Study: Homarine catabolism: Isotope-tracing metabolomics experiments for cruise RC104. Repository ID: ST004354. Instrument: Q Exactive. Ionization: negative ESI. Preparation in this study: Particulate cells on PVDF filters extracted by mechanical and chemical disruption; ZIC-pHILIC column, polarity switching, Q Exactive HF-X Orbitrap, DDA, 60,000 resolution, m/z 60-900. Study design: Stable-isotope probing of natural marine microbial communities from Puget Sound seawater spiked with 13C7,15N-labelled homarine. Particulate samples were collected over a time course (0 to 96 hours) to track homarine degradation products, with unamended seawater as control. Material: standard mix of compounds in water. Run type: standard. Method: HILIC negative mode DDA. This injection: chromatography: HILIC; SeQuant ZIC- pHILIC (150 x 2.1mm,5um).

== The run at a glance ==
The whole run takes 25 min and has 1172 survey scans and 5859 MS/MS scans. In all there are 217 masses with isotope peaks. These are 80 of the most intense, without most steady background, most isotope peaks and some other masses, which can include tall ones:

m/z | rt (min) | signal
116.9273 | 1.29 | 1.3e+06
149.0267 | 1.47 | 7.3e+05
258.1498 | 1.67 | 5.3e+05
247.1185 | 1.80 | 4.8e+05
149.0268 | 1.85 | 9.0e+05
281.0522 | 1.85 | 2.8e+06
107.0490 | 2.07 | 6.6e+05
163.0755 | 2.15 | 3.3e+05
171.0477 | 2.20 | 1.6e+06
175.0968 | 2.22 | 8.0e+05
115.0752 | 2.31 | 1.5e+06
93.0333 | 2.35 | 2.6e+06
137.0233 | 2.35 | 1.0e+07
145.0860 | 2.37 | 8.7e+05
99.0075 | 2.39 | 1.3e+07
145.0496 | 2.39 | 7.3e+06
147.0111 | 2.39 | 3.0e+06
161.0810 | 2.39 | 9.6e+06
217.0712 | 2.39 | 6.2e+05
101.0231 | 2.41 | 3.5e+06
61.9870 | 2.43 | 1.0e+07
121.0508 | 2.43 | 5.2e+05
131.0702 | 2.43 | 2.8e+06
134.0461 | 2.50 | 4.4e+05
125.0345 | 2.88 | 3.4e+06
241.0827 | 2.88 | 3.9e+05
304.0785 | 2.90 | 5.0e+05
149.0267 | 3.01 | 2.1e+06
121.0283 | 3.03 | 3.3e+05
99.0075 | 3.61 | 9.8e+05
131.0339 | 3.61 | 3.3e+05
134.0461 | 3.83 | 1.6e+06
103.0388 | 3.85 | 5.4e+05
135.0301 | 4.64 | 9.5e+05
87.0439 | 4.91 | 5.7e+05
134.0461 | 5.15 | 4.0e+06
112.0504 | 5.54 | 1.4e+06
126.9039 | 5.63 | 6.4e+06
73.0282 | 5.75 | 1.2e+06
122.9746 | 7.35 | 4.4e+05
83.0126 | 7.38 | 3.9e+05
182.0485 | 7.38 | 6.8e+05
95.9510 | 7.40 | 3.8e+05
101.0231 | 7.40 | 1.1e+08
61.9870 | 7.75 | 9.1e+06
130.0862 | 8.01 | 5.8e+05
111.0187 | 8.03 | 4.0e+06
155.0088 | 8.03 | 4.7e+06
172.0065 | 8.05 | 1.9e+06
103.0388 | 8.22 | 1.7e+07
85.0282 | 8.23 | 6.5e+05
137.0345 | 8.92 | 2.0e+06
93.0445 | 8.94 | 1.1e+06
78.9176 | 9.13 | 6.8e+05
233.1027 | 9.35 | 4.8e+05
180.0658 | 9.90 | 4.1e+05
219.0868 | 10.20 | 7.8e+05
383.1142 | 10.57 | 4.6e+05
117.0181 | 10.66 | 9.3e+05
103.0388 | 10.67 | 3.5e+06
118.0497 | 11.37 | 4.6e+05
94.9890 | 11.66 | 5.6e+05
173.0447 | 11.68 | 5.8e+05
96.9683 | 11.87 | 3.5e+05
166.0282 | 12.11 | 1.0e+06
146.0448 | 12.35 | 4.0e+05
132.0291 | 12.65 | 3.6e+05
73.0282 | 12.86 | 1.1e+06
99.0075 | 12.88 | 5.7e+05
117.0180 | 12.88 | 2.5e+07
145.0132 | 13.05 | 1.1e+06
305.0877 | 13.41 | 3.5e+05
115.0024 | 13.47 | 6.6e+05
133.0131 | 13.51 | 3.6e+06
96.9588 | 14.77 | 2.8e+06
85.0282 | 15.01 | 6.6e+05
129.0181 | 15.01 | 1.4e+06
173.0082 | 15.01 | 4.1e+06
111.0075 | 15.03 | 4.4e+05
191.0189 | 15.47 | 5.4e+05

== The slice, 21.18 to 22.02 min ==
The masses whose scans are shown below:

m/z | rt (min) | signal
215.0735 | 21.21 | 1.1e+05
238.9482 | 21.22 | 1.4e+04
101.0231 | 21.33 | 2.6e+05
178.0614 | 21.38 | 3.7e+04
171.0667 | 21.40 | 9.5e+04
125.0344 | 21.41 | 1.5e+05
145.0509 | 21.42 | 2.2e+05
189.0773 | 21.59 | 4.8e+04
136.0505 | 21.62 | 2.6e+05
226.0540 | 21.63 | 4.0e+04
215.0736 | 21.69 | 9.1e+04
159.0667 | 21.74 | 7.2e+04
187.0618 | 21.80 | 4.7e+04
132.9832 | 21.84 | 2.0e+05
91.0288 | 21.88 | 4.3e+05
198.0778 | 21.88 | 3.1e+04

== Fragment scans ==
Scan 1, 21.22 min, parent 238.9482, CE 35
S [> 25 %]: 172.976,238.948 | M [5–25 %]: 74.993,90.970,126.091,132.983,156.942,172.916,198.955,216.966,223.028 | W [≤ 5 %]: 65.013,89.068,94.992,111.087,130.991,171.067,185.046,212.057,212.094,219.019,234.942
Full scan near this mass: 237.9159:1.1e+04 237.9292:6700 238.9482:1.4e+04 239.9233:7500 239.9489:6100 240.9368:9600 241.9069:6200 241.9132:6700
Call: Reads as inorganic or metal-containing ion. (p = 0.80)

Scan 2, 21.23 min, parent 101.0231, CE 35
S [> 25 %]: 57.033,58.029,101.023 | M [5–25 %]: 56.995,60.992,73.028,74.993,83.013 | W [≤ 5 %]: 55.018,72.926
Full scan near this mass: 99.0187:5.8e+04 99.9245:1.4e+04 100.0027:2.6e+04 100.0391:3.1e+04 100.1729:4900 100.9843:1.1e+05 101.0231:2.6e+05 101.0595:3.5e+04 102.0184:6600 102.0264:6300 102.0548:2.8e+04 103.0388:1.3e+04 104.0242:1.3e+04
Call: The ion is C4H5O3-. (p = 0.92).
Fragment ions: m/z 101.023 C4H5O3- precursor; m/z 83.013 C4H3O2- (loss of H2O); m/z 73.028 C3H5O2- (loss of CO); m/z 60.992 CHO3- (loss of C3H4); m/z 57.033 C3H5O- (loss of CO2); m/z 55.018 C3H3O- (loss of CH2O2)

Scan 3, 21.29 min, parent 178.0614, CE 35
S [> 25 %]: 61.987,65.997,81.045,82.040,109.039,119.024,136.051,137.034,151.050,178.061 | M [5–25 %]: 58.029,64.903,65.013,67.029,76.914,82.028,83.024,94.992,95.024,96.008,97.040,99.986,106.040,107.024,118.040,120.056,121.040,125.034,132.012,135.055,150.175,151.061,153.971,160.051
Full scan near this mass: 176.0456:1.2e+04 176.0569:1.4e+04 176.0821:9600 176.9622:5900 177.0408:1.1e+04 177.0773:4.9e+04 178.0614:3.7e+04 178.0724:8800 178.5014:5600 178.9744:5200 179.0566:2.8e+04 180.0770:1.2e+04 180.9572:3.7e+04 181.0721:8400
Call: Best ion formula, uncertain: C8H8N3O2-. A better scan would help confirm this. (p = 0.83).
Fragment ions: m/z 178.061 C8H8N3O2- precursor; m/z 160.051 C8H6N3O- (loss of H2O); m/z 151.050 C7H7N2O2- (loss of HCN); m/z 137.034 C6H5N2O2- (loss of C2H3N); m/z 136.051 C6H6N3O- (loss of C2H2O); m/z 135.055 C7H7N2O- (loss of HNCO); m/z 125.034 C5H5N2O2- (loss of C3H3N); m/z 121.040 C6H5N2O- (loss of C2H3NO); m/z 120.056 C6H6N3- (loss of C2H2O2); m/z 118.040 C6H4N3- (loss of C2H4O2); m/z 109.039 C5H5N2O- (loss of C3H3NO); m/z 107.024 C5H3N2O- (loss of C3H5NO); m/z 106.040 C5H4N3- (loss of C3H4O2); m/z 97.040 C4H5N2O- (loss of C4H3NO); m/z 96.008 C4H2NO2- (loss of C4H6N2); m/z 95.024 C4H3N2O- (loss of C4H5NO); m/z 83.024 C3H3N2O- (loss of C5H5NO); m/z 82.040 C3H4N3- (loss of C5H4O2); m/z 82.028 C4H4NO- (loss of C4H4N2O); m/z 81.045 C4H5N2- (loss of C4H3NO2); m/z 67.029 C3H3N2-; m/z 65.997 C3NO-; m/z 65.013 C3HN2-; m/z 58.029 C2H4NO-

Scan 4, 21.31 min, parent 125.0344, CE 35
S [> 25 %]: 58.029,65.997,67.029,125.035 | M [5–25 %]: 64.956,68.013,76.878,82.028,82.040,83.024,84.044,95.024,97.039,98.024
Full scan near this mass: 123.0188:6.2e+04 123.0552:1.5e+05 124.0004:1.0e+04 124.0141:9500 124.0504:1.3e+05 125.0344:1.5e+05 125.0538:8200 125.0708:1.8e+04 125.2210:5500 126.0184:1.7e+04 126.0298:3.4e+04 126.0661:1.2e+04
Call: Precursor loses HCN to 98.024, CO to 97.039, C2H2O to 83.024, HNCO to 82.028. Low-mass fragments fit 98.024 C4H4NO2-, 97.039 C4H5N2O-, 83.024 C3H3N2O-, 82.028 C4H4NO-, 68.013 C3H2NO-, 67.029 C3H3N2-, 58.029 C2H4NO-.

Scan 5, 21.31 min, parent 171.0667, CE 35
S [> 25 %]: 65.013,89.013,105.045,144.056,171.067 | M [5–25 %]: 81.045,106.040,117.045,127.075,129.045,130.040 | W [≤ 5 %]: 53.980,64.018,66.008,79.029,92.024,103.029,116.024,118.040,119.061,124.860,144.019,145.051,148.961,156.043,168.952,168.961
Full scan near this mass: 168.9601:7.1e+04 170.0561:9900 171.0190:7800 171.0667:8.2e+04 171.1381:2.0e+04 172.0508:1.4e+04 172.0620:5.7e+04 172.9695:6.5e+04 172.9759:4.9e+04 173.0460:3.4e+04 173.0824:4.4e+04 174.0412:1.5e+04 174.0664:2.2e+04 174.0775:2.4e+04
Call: Best ion formula, uncertain: C9H7N4-. The call may need more than this one scan. (p = 0.83).
Fragment ions: m/z 171.067 C9H7N4- precursor; m/z 145.051 C7H5N4- (loss of C2H2); m/z 144.056 C8H6N3- (loss of HCN); m/z 130.040 C7H4N3- (loss of C2H3N); m/z 129.045 C8H5N2- (loss of CH2N2); m/z 118.040 C6H4N3- (loss of C3H3N); m/z 117.045 C7H5N2- (loss of C2H2N2); m/z 106.040 C5H4N3- (loss of C4H3N); m/z 105.045 C6H5N2- (loss of C3H2N2); m/z 79.029 C4H3N2- (loss of C5H4N2); m/z 65.013 C3HN2-; m/z 64.018 C4H2N-

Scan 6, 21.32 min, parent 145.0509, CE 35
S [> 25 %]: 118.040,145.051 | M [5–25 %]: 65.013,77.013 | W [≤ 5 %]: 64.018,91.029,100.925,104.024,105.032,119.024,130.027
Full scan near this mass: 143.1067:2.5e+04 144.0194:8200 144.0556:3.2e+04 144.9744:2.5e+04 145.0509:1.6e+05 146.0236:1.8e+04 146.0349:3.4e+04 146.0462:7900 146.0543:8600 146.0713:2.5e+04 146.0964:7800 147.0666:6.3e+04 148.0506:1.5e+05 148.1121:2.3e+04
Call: C7H5N4-; most likely C7H6N4 as [M-H]-. No structure assigned. (p = 0.81).
Fragment ions: m/z 145.051 C7H5N4- precursor; m/z 118.040 C6H4N3- (loss of HCN); m/z 77.013 C4HN2- (loss of C3H4N2); m/z 65.013 C3HN2- (loss of C4H4N2); m/z 64.018 C4H2N- (loss of C3H3N3)

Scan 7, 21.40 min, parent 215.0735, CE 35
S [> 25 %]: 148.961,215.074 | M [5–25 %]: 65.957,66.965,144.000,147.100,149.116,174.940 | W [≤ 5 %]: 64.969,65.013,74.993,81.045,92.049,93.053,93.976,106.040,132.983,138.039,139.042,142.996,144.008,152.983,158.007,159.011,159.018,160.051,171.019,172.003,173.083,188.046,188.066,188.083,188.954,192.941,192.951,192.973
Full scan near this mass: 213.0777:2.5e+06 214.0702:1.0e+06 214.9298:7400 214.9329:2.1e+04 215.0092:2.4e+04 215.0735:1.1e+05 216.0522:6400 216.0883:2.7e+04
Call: Not annotated.

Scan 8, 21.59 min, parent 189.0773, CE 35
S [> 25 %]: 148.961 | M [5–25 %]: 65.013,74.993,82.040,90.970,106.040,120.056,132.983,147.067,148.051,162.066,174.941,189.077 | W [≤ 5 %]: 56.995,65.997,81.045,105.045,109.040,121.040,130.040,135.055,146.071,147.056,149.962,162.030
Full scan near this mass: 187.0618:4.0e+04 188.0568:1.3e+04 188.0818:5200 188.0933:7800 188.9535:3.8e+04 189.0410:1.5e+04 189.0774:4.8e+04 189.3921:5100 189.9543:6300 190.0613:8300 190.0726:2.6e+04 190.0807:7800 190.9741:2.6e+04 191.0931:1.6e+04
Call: Low-mass fragments fit 82.040 C3H4N3-. The spectrum may be mixed.

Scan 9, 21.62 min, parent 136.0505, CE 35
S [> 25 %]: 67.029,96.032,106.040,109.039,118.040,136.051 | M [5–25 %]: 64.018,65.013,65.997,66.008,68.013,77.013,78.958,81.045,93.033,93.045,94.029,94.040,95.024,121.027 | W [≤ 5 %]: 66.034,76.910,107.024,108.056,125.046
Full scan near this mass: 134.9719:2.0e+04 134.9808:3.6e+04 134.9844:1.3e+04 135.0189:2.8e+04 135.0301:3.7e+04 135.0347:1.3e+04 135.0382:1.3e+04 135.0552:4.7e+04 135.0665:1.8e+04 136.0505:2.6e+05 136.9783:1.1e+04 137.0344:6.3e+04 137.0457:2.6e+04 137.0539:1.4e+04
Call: Best ion formula, uncertain: C6H6N3O-. May be an in-source fragment. (p = 0.81).
Fragment ions: m/z 136.051 C6H6N3O- precursor; m/z 121.027 C5H3N3O-•; m/z 118.040 C6H4N3- (loss of H2O); m/z 109.039 C5H5N2O- (loss of HCN); m/z 108.056 C5H6N3- (loss of CO); m/z 107.024 C5H3N2O- (loss of CH3N); m/z 106.040 C5H4N3- (loss of CH2O); m/z 96.032 C4H4N2O-•; m/z 95.024 C4H3N2O- (loss of C2H3N); m/z 94.040 C4H4N3- (loss of C2H2O); m/z 94.029 C5H4NO- (loss of CH2N2); m/z 93.045 C5H5N2- (loss of HNCO); m/z 81.045 C4H5N2- (loss of C2HNO); m/z 77.013 C4HN2- (loss of C2H5NO); m/z 68.013 C3H2NO- (loss of C3H4N2); m/z 67.029 C3H3N2- (loss of C3H3NO); m/z 66.034 C4H4N- (loss of C2H2N2O); m/z 65.997 C3NO- (loss of C3H6N2); m/z 65.013 C3HN2- (loss of C3H5NO); m/z 64.018 C4H2N- (loss of C2H4N2O)

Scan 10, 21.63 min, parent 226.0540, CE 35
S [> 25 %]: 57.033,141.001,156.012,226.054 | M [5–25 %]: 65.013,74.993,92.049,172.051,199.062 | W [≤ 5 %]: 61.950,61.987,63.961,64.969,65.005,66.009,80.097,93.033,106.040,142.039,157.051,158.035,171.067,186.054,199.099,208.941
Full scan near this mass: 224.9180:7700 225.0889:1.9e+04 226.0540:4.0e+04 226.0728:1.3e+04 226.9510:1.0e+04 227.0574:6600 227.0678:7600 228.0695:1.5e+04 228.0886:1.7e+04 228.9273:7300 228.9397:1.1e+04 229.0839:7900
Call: [M-H]- of C10H13NO3S; best candidate, uncertain: N-(3-oxobutyl)benzenesulfonamide, CC(=O)CCNS(=O)(=O)c1ccccc1. (p = 0.53).
Possible structures for C10H13NO3S [M-H]- (probability): N-(3-oxobutyl)benzenesulfonamide, CC(=O)CCNS(=O)(=O)c1ccccc1 (0.53); CC(C=O)CNS(=O)(=O)c1ccccc1 (in silico) (0.03); other (0.44)
Fragment ions: m/z 226.054 C10H12NO3S- precursor; m/z 156.012 C6H6NO2S- (loss of C4H6O); m/z 141.001 C6H5O2S- (loss of C4H7NO); m/z 93.033 C6H5O-; m/z 92.049 C6H6N-; m/z 57.033 C3H5O-

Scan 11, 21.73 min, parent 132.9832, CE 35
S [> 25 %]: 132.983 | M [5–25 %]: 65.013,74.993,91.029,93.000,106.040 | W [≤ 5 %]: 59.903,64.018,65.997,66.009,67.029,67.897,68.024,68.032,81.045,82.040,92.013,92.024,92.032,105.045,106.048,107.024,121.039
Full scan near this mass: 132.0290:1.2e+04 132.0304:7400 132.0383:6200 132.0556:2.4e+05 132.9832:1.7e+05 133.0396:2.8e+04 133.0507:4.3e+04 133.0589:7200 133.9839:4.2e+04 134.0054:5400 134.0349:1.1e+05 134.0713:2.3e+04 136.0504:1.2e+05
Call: Not annotated.

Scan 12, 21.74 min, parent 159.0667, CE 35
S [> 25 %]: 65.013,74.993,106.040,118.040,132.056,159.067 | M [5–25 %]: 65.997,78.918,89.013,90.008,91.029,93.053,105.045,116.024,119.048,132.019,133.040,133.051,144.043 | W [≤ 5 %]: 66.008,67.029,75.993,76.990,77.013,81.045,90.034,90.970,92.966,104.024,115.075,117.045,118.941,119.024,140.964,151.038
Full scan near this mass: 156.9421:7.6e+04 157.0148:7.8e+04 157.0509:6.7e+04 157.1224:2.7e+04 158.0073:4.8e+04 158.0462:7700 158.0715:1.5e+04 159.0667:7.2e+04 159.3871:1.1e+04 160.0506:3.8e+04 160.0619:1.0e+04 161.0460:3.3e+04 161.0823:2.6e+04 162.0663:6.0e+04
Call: Best ion formula, uncertain: C8H7N4-. The call may need more than this one scan. (p = 0.82).
Fragment ions: m/z 159.067 C8H7N4- precursor; m/z 133.051 C6H5N4- (loss of C2H2); m/z 132.056 C7H6N3- (loss of HCN); m/z 119.048 C6H5N3-•; m/z 118.040 C6H4N3- (loss of C2H3N); m/z 106.040 C5H4N3- (loss of C3H3N); m/z 105.045 C6H5N2- (loss of C2H2N2); m/z 91.029 C5H3N2- (loss of C3H4N2); m/z 90.008 C4N3- (loss of C4H7N); m/z 77.013 C4HN2- (loss of C4H6N2); m/z 67.029 C3H3N2- (loss of C5H4N2); m/z 65.013 C3HN2- (loss of C5H6N2)

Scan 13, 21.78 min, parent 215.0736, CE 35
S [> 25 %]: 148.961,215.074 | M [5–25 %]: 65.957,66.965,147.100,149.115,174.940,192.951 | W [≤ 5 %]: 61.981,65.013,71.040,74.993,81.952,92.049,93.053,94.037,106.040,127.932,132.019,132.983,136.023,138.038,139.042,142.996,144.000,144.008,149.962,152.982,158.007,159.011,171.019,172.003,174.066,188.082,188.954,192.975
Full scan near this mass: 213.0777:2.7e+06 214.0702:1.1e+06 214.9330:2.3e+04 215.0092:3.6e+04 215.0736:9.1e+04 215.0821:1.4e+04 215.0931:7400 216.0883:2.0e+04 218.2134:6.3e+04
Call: Unknown.

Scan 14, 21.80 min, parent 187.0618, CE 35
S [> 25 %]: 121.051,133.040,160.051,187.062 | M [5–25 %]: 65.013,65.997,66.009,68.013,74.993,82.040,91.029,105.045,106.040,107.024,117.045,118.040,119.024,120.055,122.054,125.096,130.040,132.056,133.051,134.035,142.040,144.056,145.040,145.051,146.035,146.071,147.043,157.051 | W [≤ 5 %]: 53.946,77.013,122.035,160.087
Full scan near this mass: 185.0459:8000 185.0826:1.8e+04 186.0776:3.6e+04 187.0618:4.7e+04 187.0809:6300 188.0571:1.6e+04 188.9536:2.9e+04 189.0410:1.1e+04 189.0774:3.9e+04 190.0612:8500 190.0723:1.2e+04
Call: Low-mass fragments fit 105.045 C6H5N2-, 91.029 C5H3N2-, 68.013 C3H2NO-. Formula candidates: C9H7N4O-, score 0.47.

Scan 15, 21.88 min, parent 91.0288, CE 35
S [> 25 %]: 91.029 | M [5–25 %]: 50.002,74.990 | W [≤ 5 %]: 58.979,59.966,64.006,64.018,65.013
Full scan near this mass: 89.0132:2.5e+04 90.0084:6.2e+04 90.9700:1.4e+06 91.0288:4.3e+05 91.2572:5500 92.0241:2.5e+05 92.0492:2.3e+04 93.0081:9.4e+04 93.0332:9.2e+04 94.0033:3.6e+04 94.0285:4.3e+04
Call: Low-mass fragments fit 64.018 C4H2N-. The spectrum may be mixed.

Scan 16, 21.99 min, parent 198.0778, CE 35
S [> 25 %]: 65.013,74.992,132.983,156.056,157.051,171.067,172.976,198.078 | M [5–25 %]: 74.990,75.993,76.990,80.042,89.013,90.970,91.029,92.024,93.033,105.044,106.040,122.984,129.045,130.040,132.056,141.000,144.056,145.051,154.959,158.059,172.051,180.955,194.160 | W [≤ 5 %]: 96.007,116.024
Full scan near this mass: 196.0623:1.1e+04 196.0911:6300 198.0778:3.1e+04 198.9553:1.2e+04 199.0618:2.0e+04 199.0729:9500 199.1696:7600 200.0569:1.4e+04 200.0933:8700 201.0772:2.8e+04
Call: Low-mass fragments fit 105.044 C6H5N2-, 91.029 C5H3N2-.

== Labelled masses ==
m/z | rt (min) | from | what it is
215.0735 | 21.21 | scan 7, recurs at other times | unassigned (perhaps background, or a peak's tail)
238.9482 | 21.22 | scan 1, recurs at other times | probably an inorganic or metal-containing ion (perhaps background, or a peak's tail)
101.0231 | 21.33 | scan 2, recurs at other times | C4H5O3- (perhaps background, or a peak's tail)
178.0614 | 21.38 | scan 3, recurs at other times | tentatively C8H8N3O2- (perhaps background, or a peak's tail)
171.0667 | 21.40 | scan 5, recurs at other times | tentatively C9H7N4- (perhaps background, or a peak's tail)
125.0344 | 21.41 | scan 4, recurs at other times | unassigned (perhaps background, or a peak's tail)
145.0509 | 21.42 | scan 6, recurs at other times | probably C7H6N4 [M-H]- (perhaps background, or a peak's tail)
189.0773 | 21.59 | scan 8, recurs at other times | unassigned (perhaps background, or a peak's tail)
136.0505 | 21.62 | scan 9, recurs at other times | tentatively C6H6N3O- (perhaps background, or a peak's tail)
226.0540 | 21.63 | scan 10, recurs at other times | tentatively N-(3-oxobutyl)benzenesulfonamide, C10H13NO3S [M-H]- (perhaps background, or a peak's tail)
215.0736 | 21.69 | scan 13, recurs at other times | unassigned (perhaps background, or a peak's tail)
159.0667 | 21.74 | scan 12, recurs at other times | tentatively C8H7N4- (perhaps background, or a peak's tail)
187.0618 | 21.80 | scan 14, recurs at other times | unassigned (perhaps background, or a peak's tail)
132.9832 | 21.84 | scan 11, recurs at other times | unassigned (perhaps background, or a peak's tail)
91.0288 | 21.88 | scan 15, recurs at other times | unassigned (perhaps background, or a peak's tail)
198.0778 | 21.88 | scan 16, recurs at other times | unassigned (perhaps background, or a peak's tail)